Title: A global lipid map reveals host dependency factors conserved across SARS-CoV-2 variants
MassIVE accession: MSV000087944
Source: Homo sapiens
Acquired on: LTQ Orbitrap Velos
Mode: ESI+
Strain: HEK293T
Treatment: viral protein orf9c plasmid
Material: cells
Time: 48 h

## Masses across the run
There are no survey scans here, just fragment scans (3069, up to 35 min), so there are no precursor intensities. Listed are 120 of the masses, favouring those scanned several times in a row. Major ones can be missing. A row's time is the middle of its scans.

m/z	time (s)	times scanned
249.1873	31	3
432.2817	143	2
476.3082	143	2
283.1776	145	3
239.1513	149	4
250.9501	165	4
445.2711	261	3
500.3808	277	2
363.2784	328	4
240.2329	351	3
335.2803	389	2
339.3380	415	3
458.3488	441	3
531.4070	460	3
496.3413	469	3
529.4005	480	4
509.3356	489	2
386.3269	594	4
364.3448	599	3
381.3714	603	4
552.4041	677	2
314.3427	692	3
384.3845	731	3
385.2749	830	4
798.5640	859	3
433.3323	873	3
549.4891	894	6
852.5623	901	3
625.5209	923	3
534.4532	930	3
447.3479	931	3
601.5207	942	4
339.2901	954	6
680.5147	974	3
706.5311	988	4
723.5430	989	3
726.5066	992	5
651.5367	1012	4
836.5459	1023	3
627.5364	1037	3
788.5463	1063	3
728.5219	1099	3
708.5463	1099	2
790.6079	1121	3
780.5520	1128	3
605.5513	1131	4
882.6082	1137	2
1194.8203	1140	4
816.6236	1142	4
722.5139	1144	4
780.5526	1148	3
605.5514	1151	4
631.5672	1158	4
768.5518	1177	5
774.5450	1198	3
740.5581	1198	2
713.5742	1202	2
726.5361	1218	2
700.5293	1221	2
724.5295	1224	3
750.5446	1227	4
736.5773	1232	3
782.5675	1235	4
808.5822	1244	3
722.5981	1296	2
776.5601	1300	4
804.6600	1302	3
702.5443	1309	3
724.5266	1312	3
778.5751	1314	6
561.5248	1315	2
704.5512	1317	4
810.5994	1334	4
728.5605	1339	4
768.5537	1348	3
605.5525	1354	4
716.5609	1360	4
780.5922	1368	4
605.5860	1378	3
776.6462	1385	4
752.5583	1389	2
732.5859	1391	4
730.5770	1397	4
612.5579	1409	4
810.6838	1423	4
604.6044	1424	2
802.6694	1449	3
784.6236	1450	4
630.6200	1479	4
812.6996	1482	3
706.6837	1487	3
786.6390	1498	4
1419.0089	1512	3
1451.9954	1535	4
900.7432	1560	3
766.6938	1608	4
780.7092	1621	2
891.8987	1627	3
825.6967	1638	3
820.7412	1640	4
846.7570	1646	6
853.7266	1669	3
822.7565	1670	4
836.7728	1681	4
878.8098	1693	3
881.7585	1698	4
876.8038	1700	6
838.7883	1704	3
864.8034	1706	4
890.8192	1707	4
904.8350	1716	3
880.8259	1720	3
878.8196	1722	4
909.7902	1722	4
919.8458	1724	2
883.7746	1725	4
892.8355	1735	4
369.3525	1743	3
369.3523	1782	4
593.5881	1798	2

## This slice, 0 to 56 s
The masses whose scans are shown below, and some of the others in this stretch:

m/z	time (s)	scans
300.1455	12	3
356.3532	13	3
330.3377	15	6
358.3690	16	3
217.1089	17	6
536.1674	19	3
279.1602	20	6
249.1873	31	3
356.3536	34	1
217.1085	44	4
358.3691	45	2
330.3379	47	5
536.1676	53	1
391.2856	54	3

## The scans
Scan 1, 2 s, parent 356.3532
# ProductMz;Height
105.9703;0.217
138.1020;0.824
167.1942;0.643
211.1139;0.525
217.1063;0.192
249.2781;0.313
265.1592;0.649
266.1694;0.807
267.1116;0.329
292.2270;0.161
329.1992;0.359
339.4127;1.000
Ion formula C22H46NO2+; adduct and structure open. Some main peaks are unassigned, so the spectrum may be mixed.

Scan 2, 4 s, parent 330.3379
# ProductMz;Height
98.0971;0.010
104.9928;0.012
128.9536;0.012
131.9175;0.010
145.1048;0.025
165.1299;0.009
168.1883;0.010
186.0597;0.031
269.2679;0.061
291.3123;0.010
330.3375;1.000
Ion formula C20H44NO2+; adduct and structure open. This scan alone may not settle the call.

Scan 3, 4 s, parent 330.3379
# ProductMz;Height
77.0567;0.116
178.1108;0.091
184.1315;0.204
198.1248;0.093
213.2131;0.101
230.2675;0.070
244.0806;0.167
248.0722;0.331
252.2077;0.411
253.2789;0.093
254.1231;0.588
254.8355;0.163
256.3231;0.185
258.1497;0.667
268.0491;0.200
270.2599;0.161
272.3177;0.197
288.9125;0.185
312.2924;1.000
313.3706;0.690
Tentative composition C20H44NO2+. Some main peaks are unassigned, so the spectrum may be mixed.

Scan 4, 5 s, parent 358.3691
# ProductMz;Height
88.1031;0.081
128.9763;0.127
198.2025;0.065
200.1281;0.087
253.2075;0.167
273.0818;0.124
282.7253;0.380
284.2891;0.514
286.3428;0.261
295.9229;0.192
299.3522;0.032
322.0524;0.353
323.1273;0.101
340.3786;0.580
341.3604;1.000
Tentative composition C22H48NO2+. Some main peaks are unassigned, so the spectrum may be mixed.

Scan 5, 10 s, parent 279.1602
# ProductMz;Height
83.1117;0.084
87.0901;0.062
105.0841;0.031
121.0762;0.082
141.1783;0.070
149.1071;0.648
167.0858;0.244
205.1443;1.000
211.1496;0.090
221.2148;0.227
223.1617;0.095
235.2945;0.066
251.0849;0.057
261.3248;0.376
Tentative composition C16H23O4+. This scan alone may not settle the call. Some main peaks are unassigned, so the spectrum may be mixed.

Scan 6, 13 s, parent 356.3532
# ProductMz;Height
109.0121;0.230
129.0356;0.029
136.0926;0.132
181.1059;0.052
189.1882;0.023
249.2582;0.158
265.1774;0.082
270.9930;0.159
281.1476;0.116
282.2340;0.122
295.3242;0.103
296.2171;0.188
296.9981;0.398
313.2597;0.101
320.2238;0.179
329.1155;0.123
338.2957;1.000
Tentative composition C22H46NO2+. Some main peaks are unassigned, so the spectrum may be mixed.

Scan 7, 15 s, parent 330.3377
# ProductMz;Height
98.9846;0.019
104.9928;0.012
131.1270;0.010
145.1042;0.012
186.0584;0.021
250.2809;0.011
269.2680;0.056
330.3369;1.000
Tentative composition C20H44NO2+.

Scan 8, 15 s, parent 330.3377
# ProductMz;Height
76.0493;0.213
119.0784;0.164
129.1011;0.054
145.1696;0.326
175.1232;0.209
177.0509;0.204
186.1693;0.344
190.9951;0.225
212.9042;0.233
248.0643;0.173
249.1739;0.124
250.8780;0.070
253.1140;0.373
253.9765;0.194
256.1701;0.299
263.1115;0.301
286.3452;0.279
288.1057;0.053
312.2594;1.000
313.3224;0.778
Tentative composition C20H44NO2+. Some main peaks are unassigned, so the spectrum may be mixed.

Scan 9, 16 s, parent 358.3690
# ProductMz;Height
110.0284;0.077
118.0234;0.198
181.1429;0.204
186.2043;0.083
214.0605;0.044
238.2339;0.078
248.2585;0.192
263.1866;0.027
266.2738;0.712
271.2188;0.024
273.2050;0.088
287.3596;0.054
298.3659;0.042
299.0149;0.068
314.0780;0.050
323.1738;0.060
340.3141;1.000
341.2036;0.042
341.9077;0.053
Tentative composition C22H48NO2+. Some main peaks are unassigned, so the spectrum may be mixed.

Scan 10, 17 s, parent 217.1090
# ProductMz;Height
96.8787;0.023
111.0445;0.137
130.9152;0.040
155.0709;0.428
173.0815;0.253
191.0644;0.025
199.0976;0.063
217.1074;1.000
Precursor loses H2O to 199.0976. Low-mass fragments fit 173.0815 C8H13O4+, 155.0709 C8H11O3+, 111.0445 C6H7O2+. Formula: undetermined. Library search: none.

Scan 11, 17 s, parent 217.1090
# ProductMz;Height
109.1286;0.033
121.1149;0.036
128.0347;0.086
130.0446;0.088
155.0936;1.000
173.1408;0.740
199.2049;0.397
Formula: undetermined. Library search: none.

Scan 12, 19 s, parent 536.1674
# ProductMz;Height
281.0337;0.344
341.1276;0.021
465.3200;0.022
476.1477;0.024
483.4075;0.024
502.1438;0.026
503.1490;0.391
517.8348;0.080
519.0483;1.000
Likely siloxane background ion. This scan alone may not settle the call.

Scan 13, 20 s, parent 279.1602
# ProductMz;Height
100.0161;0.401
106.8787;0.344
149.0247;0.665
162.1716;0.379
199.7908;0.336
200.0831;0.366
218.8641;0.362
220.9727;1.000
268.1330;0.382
Tentative composition C16H23O4+. This scan alone may not settle the call.

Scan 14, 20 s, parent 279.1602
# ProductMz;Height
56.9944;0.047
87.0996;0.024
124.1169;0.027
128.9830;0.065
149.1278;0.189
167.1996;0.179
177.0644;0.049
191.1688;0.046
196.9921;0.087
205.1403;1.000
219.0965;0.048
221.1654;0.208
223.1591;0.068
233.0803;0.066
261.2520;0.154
Tentative composition C16H23O4+. This scan alone may not settle the call. Some main peaks are unassigned, so the spectrum may be mixed.

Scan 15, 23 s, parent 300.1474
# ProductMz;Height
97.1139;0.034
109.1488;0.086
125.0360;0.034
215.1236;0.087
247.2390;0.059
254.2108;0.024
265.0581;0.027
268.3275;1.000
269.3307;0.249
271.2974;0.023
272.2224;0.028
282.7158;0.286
Tentative composition C14H23ClN3O2+. This scan alone may not settle the call. Some main peaks are unassigned, so the spectrum may be mixed.

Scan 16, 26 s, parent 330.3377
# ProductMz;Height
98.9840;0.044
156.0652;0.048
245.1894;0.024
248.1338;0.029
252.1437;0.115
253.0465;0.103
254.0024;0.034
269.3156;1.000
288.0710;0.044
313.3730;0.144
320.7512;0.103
Tentative composition C20H44NO2+. Some main peaks are unassigned, so the spectrum may be mixed.

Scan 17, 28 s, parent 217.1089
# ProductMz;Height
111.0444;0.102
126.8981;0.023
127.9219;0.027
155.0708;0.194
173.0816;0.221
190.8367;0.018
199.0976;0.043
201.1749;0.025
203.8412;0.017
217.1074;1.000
Precursor loses H2O to 199.0976. Low-mass fragments fit 173.0816 C8H13O4+, 155.0708 C8H11O3+, 111.0444 C6H7O2+. Formula: undetermined. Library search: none.

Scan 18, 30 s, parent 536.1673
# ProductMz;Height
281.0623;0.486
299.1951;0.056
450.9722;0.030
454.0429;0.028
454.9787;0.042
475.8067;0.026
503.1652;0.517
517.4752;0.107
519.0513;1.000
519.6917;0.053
Likely siloxane background ion. This scan alone may not settle the call.

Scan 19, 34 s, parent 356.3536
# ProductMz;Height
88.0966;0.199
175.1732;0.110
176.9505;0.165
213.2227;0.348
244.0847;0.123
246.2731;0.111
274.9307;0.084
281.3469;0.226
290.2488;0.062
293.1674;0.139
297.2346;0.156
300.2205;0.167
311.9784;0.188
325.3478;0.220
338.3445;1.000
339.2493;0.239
Ion formula C22H46NO2+; adduct and structure open. Some main peaks are unassigned, so the spectrum may be mixed.

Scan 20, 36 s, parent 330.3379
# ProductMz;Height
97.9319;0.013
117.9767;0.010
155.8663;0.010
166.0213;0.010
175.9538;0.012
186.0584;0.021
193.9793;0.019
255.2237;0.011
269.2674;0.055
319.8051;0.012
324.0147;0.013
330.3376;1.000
Tentative composition C20H44NO2+.

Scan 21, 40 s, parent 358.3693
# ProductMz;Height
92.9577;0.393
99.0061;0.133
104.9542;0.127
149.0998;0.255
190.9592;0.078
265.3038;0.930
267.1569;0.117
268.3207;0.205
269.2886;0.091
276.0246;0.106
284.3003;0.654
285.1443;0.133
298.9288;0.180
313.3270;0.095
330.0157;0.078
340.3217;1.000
Ion formula C22H48NO2+; adduct and structure open. This scan alone may not settle the call. Some main peaks are unassigned, so the spectrum may be mixed.

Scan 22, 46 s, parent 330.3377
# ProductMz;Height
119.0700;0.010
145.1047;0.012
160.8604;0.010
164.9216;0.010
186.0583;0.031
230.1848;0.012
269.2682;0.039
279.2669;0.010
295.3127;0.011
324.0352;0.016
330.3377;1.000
Tentative composition C20H44NO2+.

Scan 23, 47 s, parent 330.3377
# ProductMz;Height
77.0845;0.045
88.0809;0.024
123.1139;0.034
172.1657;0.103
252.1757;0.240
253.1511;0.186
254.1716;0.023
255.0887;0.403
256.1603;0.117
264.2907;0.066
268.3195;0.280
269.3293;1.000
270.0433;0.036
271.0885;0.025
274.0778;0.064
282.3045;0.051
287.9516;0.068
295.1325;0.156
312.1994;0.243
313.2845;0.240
Tentative composition C20H44NO2+. Some main peaks are unassigned, so the spectrum may be mixed.

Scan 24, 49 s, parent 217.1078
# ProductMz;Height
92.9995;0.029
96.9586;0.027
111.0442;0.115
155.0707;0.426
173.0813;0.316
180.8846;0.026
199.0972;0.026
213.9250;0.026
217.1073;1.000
Tentative composition C10H17O5+. The call may need more than this one scan.
Peaks: 111.0442 C6H7O2+; 155.0707 C8H11O3+; 173.0813 C8H13O4+; 199.0972 C10H15O4+; 217.1073 C10H17O5+ (precursor)
Structure candidates, most likely first: bis(2-hydroxyethyl) hexanedioate, O=C(CCCCC(=O)OCCO)OCCO as [M+H-H2O]+: 0.07; Lactone G (AA-DEG), O=C1CCCCC(=O)OCCOCCO1 as [M+H]+: 0.07; 6-[2-(2-hydroxyethoxy)ethoxy]-6-oxohexanoic acid, O=C(O)CCCCC(=O)OCCOCCO as [M+H-H2O]+: 0.05; none of these: 0.81

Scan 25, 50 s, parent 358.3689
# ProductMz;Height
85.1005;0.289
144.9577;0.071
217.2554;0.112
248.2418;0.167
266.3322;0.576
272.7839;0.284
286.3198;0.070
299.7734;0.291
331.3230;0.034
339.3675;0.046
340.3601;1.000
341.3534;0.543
Ion formula C22H48NO2+; adduct and structure open. Some main peaks are unassigned, so the spectrum may be mixed.

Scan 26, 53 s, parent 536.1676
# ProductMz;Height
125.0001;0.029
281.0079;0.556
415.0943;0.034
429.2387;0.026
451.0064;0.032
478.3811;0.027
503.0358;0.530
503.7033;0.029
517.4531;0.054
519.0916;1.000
Likely siloxane background ion. This scan alone may not settle the call.

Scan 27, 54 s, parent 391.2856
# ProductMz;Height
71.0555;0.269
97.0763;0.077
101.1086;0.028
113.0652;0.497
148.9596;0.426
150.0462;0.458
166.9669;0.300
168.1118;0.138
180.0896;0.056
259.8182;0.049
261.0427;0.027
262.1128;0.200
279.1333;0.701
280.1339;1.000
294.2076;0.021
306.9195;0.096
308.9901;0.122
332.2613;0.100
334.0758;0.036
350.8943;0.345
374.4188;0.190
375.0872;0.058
Tentative composition C24H39O4+. This scan alone may not settle the call. Some main peaks are unassigned, so the spectrum may be mixed.

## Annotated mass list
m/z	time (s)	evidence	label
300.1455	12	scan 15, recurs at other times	tentatively C14H23ClN3O2+ (the spectrum may be mixed) (perhaps background, or a peak's tail)
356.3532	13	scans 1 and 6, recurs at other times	probably C22H46NO2+ (the spectrum may be mixed) (perhaps background, or a peak's tail)
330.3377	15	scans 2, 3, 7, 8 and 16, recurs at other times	probably C20H44NO2+ (perhaps background, or a peak's tail)
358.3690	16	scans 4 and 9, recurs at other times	tentatively C22H48NO2+ (the spectrum may be mixed) (perhaps background, or a peak's tail)
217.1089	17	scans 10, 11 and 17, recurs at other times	unknown (perhaps background, or a peak's tail)
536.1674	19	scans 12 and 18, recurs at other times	probably a siloxane background ion (perhaps background, or a peak's tail)
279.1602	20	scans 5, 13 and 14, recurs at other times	tentatively C16H23O4+ (the spectrum may be mixed) (perhaps background, or a peak's tail)
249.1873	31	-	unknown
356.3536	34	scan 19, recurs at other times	probably C22H46NO2+ (the spectrum may be mixed) (perhaps background, or a peak's tail)
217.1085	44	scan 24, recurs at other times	tentatively C10H17O5+ (perhaps background, or a peak's tail)
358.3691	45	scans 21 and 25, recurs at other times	probably C22H48NO2+ (the spectrum may be mixed) (perhaps background, or a peak's tail)
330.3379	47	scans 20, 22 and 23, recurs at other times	tentatively C20H44NO2+ (perhaps background, or a peak's tail)
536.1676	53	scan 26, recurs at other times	probably a siloxane background ion (perhaps background, or a peak's tail)
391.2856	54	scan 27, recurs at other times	tentatively C24H39O4+ (the spectrum may be mixed) (perhaps background, or a peak's tail)